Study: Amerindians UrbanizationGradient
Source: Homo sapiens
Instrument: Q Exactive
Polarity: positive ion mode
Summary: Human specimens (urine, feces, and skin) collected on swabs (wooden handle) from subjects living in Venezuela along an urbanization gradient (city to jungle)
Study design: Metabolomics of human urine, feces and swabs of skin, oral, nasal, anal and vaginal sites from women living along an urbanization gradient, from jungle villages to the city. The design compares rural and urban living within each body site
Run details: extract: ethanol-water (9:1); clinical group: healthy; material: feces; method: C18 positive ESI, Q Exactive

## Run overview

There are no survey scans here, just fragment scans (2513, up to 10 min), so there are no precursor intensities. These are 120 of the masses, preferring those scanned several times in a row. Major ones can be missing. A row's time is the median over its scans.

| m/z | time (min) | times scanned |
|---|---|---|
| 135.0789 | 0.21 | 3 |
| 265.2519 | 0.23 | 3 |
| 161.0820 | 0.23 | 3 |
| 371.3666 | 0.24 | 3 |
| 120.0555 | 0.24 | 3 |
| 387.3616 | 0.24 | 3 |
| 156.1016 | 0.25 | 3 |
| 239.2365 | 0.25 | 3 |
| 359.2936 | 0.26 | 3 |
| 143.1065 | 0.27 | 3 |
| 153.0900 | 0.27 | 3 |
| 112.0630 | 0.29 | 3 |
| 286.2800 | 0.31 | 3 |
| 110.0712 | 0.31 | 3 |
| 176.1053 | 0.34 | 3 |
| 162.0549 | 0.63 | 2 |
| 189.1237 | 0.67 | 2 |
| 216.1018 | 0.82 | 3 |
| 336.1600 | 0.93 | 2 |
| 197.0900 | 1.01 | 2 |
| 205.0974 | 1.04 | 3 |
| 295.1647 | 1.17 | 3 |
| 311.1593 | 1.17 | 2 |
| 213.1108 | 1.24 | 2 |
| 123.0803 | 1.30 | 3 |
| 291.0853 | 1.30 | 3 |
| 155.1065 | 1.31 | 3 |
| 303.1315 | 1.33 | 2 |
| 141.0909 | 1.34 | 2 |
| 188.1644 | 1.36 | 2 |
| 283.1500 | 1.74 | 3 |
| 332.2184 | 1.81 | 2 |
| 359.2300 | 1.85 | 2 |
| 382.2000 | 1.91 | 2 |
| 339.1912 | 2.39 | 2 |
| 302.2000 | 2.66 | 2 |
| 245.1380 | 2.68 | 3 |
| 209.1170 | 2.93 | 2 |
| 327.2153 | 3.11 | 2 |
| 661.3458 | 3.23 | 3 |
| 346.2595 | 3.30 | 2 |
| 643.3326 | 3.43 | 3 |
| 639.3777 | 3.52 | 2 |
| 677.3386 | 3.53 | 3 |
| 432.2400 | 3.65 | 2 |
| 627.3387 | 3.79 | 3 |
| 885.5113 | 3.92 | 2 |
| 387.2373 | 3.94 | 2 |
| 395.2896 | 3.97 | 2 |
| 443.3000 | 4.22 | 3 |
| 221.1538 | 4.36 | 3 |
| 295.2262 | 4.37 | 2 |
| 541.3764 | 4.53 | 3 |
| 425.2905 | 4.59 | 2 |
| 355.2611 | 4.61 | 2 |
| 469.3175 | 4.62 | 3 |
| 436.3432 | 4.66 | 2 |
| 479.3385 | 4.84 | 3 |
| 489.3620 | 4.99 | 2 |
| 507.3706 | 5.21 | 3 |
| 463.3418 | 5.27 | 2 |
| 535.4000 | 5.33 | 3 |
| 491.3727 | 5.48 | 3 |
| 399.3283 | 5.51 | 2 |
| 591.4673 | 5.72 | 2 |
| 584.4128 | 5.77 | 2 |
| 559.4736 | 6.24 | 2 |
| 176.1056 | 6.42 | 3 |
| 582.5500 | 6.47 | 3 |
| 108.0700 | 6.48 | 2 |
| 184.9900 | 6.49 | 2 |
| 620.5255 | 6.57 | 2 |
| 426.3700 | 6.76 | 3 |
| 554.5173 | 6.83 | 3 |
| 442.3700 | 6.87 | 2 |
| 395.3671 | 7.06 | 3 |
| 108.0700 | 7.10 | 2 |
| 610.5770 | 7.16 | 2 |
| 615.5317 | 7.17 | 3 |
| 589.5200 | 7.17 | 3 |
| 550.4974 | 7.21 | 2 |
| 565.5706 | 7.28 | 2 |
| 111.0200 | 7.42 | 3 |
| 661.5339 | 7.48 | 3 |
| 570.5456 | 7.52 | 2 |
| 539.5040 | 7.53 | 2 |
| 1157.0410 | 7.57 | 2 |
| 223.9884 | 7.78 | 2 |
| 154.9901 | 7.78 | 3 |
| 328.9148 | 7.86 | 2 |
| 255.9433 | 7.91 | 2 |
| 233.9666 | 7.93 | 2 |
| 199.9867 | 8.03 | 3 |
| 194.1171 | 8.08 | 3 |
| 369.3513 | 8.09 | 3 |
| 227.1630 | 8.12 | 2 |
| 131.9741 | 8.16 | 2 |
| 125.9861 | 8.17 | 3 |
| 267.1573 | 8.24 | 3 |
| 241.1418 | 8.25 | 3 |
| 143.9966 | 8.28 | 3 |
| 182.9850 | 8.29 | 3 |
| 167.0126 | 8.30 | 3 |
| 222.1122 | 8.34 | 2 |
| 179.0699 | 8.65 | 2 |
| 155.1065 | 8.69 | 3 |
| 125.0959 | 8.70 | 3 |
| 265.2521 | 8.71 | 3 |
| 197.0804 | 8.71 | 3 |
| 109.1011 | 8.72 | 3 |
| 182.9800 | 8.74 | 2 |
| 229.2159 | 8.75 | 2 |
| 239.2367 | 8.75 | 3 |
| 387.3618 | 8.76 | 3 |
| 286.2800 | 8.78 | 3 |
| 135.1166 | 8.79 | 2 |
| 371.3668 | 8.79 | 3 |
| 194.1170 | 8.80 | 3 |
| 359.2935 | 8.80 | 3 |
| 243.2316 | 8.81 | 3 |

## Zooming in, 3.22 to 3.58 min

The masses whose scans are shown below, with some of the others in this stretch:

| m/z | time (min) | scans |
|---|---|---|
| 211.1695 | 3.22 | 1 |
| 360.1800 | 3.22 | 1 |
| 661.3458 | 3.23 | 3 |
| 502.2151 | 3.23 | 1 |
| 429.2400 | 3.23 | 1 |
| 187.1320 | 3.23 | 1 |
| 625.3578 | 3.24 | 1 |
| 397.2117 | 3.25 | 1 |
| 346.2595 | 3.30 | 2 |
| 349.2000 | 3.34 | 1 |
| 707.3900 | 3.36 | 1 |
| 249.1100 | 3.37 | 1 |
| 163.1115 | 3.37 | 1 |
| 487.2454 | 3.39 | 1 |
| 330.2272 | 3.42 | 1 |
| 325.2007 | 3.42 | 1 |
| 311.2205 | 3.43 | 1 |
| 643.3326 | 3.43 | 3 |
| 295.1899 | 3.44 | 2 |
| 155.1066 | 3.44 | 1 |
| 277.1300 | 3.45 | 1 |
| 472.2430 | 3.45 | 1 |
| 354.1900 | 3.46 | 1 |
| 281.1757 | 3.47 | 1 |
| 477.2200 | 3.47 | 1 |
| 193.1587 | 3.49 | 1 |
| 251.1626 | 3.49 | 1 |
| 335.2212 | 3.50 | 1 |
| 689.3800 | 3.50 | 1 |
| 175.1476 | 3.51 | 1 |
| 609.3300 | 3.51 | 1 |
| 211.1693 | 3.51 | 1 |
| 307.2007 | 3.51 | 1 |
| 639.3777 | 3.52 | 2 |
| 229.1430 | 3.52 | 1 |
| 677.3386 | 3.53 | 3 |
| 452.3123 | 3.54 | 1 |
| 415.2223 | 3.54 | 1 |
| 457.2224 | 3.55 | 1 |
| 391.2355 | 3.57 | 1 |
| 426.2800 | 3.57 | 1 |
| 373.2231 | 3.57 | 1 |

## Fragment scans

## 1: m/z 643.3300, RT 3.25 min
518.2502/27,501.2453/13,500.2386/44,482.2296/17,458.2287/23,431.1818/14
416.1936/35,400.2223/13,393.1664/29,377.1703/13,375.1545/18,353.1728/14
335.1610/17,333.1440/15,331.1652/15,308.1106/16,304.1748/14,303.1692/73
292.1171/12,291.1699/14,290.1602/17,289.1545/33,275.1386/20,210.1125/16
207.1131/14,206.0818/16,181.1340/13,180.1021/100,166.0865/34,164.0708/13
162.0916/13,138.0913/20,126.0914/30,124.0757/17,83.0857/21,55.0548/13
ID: Tentative composition C33H47N4O9+. This scan alone may not settle the call.
Peak assignments:
501.2453 C28H37O8+
500.2386 C26H34N3O7+
458.2287 C24H32N3O6+
431.1818 C22H27N2O7+
416.1936 C19H30NO9+
400.2223 C22H30N3O4+
393.1664 C19H25N2O7+
377.1703 C19H25N2O6+
375.1545 C19H23N2O6+
335.1610 C17H23N2O5+
333.1440 C17H21N2O5+
331.1652 C18H23N2O4+
303.1692 C17H23N2O3+
292.1171 C15H18NO5+
291.1699 C16H23N2O3+
290.1602 C13H24NO6+
289.1545 C16H21N2O3+
275.1386 C15H19N2O3+
210.1125 C11H16NO3+
207.1131 C11H15N2O2+
206.0818 C11H12NO3+
181.1340 C10H17N2O+
180.1021 C10H14NO2+
166.0865 C9H12NO2+
164.0708 C9H10NO2+
162.0916 C10H12NO+
138.0913 C8H12NO+
126.0914 C7H12NO+
124.0757 C7H10NO+
83.0857 C6H11+
55.0548 C4H7+

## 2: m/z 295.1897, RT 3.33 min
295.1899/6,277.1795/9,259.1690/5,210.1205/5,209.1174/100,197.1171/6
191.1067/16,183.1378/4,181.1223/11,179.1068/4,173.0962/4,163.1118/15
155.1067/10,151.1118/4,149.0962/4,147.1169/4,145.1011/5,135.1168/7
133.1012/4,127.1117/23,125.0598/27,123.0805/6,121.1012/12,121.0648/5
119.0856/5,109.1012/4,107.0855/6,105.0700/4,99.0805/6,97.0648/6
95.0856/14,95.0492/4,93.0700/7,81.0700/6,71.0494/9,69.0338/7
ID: Likely formula C17H26O4 ([M+H]+, ion C17H27O4+).
Peak assignments:
295.1899 C17H27O4+ (precursor)
277.1795 C17H25O3+
259.1690 C17H23O2+
209.1174 C12H17O3+
197.1171 C11H17O3+
191.1067 C12H15O2+
183.1378 C11H19O2+
181.1223 C11H17O2+
179.1068 C11H15O2+
163.1118 C11H15O+
155.1067 C9H15O2+
149.0962 C10H13O+
145.1011 C11H13+
127.1117 C8H15O+
125.0598 C7H9O2+
123.0805 C8H11O+
121.0648 C8H9O+
119.0856 C9H11+
107.0855 C8H11+
99.0805 C6H11O+
97.0648 C6H9O+
95.0856 C7H11+
93.0700 C7H9+
81.0700 C6H9+
71.0494 C4H7O+
69.0338 C4H5O+

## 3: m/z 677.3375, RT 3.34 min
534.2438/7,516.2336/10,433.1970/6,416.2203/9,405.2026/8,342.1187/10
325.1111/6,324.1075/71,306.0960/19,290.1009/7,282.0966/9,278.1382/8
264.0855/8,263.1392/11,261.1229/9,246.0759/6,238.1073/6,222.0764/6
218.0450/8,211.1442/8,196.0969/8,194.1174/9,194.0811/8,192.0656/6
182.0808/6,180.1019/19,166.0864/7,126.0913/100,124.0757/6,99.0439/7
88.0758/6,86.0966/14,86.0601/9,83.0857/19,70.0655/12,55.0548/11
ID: Small ions: 88.0758 C4H10NO+, 86.0966 C5H12N+, 86.0601 C4H8NO+, 83.0857 C6H11+, 70.0655 C4H8N+, 55.0548 C4H7+. Formula: undetermined. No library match.

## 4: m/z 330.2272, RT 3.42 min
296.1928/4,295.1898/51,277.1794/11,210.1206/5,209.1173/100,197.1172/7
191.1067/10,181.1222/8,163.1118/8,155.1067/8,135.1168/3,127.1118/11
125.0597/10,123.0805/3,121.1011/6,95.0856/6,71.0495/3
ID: Likely formula C17H28O5 ([M+NH4]+, ion C17H32NO5+). Some main peaks are unassigned, so the spectrum may be mixed.

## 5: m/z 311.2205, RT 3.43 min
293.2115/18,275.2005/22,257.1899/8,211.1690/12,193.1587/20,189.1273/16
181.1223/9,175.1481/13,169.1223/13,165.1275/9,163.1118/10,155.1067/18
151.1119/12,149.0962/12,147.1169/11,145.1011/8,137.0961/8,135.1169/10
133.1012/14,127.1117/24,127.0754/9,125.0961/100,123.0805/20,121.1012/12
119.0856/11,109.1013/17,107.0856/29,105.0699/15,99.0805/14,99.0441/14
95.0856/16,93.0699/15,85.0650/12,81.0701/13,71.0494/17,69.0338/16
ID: The ion is C18H31O4+.
Peak assignments:
293.2115 C18H29O3+
275.2005 C18H27O2+
257.1899 C18H25O+
211.1690 C13H23O2+
193.1587 C13H21O+
181.1223 C11H17O2+
175.1481 C13H19+
169.1223 C10H17O2+
165.1275 C11H17O+
163.1118 C11H15O+
155.1067 C9H15O2+
151.1119 C10H15O+
149.0962 C10H13O+
147.1169 C11H15+
145.1011 C11H13+
137.0961 C9H13O+
127.1117 C8H15O+
127.0754 C7H11O2+
125.0961 C8H13O+
123.0805 C8H11O+
119.0856 C9H11+
109.1013 C8H13+
107.0856 C8H11+
105.0699 C8H9+
99.0805 C6H11O+
99.0441 C5H7O2+
95.0856 C7H11+
93.0699 C7H9+
85.0650 C5H9O+
81.0701 C6H9+
71.0494 C4H7O+
69.0338 C4H5O+

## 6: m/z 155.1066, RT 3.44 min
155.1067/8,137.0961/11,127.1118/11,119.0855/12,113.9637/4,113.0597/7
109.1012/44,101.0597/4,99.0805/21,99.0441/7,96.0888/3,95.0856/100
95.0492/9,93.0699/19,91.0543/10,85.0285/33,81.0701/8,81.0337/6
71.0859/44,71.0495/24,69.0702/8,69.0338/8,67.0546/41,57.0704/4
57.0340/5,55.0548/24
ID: The ion is C9H15O2+.
Peak assignments:
155.1067 C9H15O2+ (precursor)
137.0961 C9H13O+
127.1118 C8H15O+
119.0855 C9H11+
113.0597 C6H9O2+
109.1012 C8H13+
99.0805 C6H11O+
99.0441 C5H7O2+
95.0856 C7H11+
95.0492 C6H7O+
93.0699 C7H9+
91.0543 C7H7+
85.0285 C4H5O2+
81.0701 C6H9+
81.0337 C5H5O+
71.0859 C5H11+
71.0495 C4H7O+
69.0702 C5H9+
69.0338 C4H5O+
67.0546 C5H7+
57.0340 C3H5O+
55.0548 C4H7+

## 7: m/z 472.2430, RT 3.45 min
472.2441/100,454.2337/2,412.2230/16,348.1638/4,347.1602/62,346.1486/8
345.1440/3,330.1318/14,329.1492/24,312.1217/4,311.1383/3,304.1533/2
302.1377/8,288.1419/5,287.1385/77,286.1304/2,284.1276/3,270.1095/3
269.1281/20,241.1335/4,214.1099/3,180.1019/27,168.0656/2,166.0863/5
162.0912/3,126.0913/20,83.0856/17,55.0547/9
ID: Likely formula C25H33N3O6 ([M+H]+, ion C25H34N3O6+). Likely class: Tetrapyrroles and derivatives.
Peak assignments:
472.2441 C25H34N3O6+ (precursor)
412.2230 C23H30N3O4+
347.1602 C18H23N2O5+
345.1440 C18H21N2O5+
330.1318 C18H20NO5+
329.1492 C18H21N2O4+
312.1217 C18H18NO4+
311.1383 C18H19N2O3+
302.1377 C17H20NO4+
287.1385 C16H19N2O3+
284.1276 C17H18NO3+
270.1095 C11H16N3O5+
269.1281 C16H17N2O2+
241.1335 C15H17N2O+
180.1019 C10H14NO2+
166.0863 C9H12NO2+
162.0912 C10H12NO+
126.0913 C7H12NO+
83.0856 C6H11+
55.0547 C4H7+

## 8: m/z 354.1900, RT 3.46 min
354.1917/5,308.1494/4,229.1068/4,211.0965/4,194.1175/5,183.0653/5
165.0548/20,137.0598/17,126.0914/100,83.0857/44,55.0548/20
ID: Tentative composition C18H28NO6+.
Peak assignments:
354.1917 C18H28NO6+ (precursor)
211.0965 C11H15O4+
194.1175 C11H16NO2+
183.0653 C9H11O4+
165.0548 C9H9O3+
137.0598 C8H9O2+
126.0914 C7H12NO+
83.0857 C6H11+
55.0548 C4H7+

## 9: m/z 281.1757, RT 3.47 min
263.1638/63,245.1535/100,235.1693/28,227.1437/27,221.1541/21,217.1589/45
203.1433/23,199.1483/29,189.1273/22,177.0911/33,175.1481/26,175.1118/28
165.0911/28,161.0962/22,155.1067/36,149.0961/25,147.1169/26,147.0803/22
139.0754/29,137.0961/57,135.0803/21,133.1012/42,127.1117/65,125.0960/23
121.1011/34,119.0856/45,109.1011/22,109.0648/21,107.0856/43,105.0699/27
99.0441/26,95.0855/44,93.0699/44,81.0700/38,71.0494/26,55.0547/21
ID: The ion is C16H25O4+.
Peak assignments:
263.1638 C16H23O3+
245.1535 C16H21O2+
235.1693 C15H23O2+
227.1437 C16H19O+
221.1541 C14H21O2+
217.1589 C15H21O+
203.1433 C14H19O+
199.1483 C15H19+
189.1273 C13H17O+
177.0911 C11H13O2+
175.1481 C13H19+
175.1118 C12H15O+
165.0911 C10H13O2+
161.0962 C11H13O+
155.1067 C9H15O2+
149.0961 C10H13O+
147.1169 C11H15+
147.0803 C10H11O+
139.0754 C8H11O2+
137.0961 C9H13O+
135.0803 C9H11O+
127.1117 C8H15O+
125.0960 C8H13O+
119.0856 C9H11+
109.1011 C8H13+
109.0648 C7H9O+
107.0856 C8H11+
105.0699 C8H9+
99.0441 C5H7O2+
95.0855 C7H11+
93.0699 C7H9+
81.0700 C6H9+
71.0494 C4H7O+
55.0547 C4H7+

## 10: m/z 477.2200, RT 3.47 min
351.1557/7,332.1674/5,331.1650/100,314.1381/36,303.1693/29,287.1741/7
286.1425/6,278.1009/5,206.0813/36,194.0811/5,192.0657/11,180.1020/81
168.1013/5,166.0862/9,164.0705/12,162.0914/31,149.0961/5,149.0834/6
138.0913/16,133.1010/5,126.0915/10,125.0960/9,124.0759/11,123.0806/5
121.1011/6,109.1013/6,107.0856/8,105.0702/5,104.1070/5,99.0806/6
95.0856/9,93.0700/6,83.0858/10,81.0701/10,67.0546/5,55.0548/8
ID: Losses from the precursor: C6H10O4 to 331.1650. Small ions: 109.1013 C8H13+, 107.0856 C8H11+, 105.0702 C8H9+, 95.0856 C7H11+, 93.0700 C7H9+, 83.0858 C6H11+, 81.0701 C6H9+, 67.0546 C5H7+, 55.0548 C4H7+. Formula: undetermined. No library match.

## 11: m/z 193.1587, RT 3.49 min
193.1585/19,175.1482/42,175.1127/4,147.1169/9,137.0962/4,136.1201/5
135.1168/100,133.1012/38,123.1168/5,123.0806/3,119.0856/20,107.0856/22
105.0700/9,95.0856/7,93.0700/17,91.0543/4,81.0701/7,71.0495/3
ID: The ion is C13H21O+.
Peak assignments:
193.1585 C13H21O+ (precursor)
175.1482 C13H19+
147.1169 C11H15+
137.0962 C9H13O+
123.1168 C9H15+
119.0856 C9H11+
107.0856 C8H11+
105.0700 C8H9+
95.0856 C7H11+
93.0700 C7H9+
91.0543 C7H7+
81.0701 C6H9+

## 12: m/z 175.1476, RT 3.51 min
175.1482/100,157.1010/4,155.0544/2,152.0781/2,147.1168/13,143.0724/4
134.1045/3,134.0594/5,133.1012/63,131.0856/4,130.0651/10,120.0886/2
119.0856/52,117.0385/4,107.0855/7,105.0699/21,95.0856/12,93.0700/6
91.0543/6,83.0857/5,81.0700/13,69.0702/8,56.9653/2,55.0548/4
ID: The ion is C13H19+.
Peak assignments:
175.1482 C13H19+ (precursor)
147.1168 C11H15+
131.0856 C10H11+
119.0856 C9H11+
107.0855 C8H11+
105.0699 C8H9+
95.0856 C7H11+
93.0700 C7H9+
91.0543 C7H7+
83.0857 C6H11+
81.0700 C6H9+
69.0702 C5H9+
55.0548 C4H7+

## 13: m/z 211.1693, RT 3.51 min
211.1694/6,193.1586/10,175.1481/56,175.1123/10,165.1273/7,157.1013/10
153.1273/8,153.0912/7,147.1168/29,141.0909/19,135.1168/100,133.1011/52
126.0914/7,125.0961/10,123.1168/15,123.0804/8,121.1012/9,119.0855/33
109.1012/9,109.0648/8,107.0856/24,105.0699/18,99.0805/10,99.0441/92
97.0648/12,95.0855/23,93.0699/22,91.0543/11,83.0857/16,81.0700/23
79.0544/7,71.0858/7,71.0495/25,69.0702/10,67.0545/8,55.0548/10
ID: Likely formula C13H22O2 ([M+H]+, ion C13H23O2+).
Peak assignments:
211.1694 C13H23O2+ (precursor)
193.1586 C13H21O+
175.1481 C13H19+
165.1273 C11H17O+
153.1273 C10H17O+
153.0912 C9H13O2+
147.1168 C11H15+
141.0909 C8H13O2+
125.0961 C8H13O+
123.1168 C9H15+
123.0804 C8H11O+
109.1012 C8H13+
109.0648 C7H9O+
107.0856 C8H11+
105.0699 C8H9+
99.0805 C6H11O+
99.0441 C5H7O2+
97.0648 C6H9O+
95.0855 C7H11+
93.0699 C7H9+
91.0543 C7H7+
83.0857 C6H11+
81.0700 C6H9+
79.0544 C6H7+
71.0858 C5H11+
71.0495 C4H7O+
69.0702 C5H9+
67.0545 C5H7+
55.0548 C4H7+

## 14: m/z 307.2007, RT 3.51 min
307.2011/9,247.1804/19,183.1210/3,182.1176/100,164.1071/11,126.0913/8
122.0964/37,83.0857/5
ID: Tentative composition C17H27N2O3+.
Peak assignments:
307.2011 C17H27N2O3+ (precursor)
247.1804 C15H23N2O+
182.1176 C10H16NO2+
164.1071 C10H14NO+
126.0913 C7H12NO+
122.0964 C8H12N+
83.0857 C6H11+

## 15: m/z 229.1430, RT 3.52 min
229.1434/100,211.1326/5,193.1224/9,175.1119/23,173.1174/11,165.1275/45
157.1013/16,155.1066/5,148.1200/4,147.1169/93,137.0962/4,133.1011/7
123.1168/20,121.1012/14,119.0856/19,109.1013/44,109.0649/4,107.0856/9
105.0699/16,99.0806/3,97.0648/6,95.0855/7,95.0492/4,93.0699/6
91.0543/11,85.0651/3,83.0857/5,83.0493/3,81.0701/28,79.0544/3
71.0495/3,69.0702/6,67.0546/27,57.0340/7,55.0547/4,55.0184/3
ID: Tentative: FA 12:2;O2 (C12H20O4, [M+H]+). Belongs to fatty acid.
Peak assignments:
229.1434 C12H21O4+ (precursor)
193.1224 C12H17O2+
175.1119 C12H15O+
165.1275 C11H17O+
157.1013 C12H13+
147.1169 C11H15+
123.1168 C9H15+
119.0856 C9H11+
109.1013 C8H13+
109.0649 C7H9O+
107.0856 C8H11+
105.0699 C8H9+
99.0806 C6H11O+
97.0648 C6H9O+
95.0855 C7H11+
95.0492 C6H7O+
93.0699 C7H9+
91.0543 C7H7+
85.0651 C5H9O+
83.0857 C6H11+
83.0493 C5H7O+
81.0701 C6H9+
79.0544 C6H7+
71.0495 C4H7O+
69.0702 C5H9+
67.0546 C5H7+
57.0340 C3H5O+
55.0547 C4H7+
55.0184 C3H3O+

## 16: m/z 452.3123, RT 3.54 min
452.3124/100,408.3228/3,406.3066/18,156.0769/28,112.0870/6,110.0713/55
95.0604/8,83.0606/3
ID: Likely formula C24H41N3O5 ([M+H]+, ion C24H42N3O5+). Likely class: Carboxylic acids and derivatives.
Chance of each structure for C24H41N3O5 [M+H]+:
9% O=C(O)CCCCCCCCCCCCCCCCC(=O)NC(Cc1cnc[nH]1)C(=O)O (in silico)
5% O=C(CCCCCCCC1OC1CCCCCCCCO)NC(Cc1cnc[nH]1)C(=O)O (in silico)
86% not listed
Peak assignments:
452.3124 C24H42N3O5+ (precursor)
408.3228 C23H42N3O3+
406.3066 C23H40N3O3+
156.0769 C6H10N3O2+
112.0870 C5H10N3+
110.0713 C5H8N3+
95.0604 C5H7N2+
83.0606 C4H7N2+

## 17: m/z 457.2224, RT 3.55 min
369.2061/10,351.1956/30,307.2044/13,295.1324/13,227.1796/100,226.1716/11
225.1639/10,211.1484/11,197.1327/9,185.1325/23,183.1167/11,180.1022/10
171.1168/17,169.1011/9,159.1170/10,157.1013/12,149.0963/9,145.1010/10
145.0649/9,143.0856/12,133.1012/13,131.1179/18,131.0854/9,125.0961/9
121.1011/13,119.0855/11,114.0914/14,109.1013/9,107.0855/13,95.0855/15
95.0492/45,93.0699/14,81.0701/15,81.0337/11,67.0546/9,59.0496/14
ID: The ion is C26H33O7+.
Peak assignments:
369.2061 C23H29O4+
351.1956 C23H27O3+
307.2044 C22H27O+
295.1324 C19H19O3+
227.1796 C17H23+
226.1716 C17H22+•
225.1639 C17H21+
211.1484 C16H19+
197.1327 C15H17+
185.1325 C14H17+
183.1167 C14H15+
171.1168 C13H15+
169.1011 C13H13+
159.1170 C12H15+
157.1013 C12H13+
149.0963 C10H13O+
145.1010 C11H13+
145.0649 C10H9O+
143.0856 C11H11+
131.0854 C10H11+
125.0961 C8H13O+
119.0855 C9H11+
109.1013 C8H13+
107.0855 C8H11+
95.0855 C7H11+
95.0492 C6H7O+
93.0699 C7H9+
81.0701 C6H9+
81.0337 C5H5O+
67.0546 C5H7+
59.0496 C3H7O+

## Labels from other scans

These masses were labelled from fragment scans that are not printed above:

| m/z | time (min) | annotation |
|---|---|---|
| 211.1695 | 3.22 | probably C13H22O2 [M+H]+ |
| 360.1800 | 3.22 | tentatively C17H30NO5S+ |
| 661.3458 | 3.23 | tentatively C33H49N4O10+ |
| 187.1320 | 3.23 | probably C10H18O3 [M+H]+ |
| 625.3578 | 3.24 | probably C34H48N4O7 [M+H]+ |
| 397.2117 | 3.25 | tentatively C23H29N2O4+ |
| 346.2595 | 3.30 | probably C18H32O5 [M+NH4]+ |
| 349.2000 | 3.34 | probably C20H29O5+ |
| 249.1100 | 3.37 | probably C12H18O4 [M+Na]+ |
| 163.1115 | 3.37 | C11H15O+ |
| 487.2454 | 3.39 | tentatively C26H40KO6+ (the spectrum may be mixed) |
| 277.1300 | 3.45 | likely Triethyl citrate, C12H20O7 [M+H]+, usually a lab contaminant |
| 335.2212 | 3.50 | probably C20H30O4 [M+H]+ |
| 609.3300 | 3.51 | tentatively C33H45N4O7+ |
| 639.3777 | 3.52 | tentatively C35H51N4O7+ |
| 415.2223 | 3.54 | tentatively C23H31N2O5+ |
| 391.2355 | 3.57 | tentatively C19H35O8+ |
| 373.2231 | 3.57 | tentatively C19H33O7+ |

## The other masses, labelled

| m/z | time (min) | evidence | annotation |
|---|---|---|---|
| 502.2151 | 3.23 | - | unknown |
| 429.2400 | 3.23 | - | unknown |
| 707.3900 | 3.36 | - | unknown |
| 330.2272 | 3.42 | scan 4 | probably C17H28O5 [M+NH4]+ (the spectrum may be mixed) |
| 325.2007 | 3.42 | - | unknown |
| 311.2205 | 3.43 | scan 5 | C18H31O4+ |
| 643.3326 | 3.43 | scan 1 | tentatively C33H47N4O9+ |
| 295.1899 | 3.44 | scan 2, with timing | probably [M+H-H2O]+ of the molecule that gives 330.2272 (C17H28O5) |
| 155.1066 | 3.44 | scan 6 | C9H15O2+ |
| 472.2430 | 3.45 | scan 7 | probably C25H33N3O6 [M+H]+ |
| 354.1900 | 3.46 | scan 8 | tentatively C18H28NO6+ |
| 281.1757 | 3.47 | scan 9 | C16H25O4+ |
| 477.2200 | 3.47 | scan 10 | unknown |
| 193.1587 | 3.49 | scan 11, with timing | probably [M+H-H2O]+ of the molecule that gives 211.1693 (C13H22O2) |
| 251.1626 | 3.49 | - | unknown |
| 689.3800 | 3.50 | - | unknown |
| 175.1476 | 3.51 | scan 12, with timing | probably [M+H-2H2O]+ of the molecule that gives 211.1693 (C13H22O2) |
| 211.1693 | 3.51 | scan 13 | probably C13H22O2 [M+H]+ |
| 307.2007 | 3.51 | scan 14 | tentatively C17H27N2O3+ |
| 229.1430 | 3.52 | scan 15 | tentatively FA 12:2;O2 or an isomer, C12H20O4 [M+H]+ |
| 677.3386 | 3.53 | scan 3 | unknown |
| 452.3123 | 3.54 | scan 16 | probably C24H41N3O5 [M+H]+ |
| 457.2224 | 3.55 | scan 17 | C26H33O7+ |
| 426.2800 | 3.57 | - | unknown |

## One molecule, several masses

- At 3.42 min, 2 masses probably come from one molecule, C17H28O5: 330.2272 [M+NH4]+ and 295.1899 [M+H-H2O]+.
- At 3.51 min, 3 masses probably come from one molecule, C13H22O2: 211.1693 [M+H]+, 193.1587 [M+H-H2O]+ and 175.1476 [M+H-2H2O]+.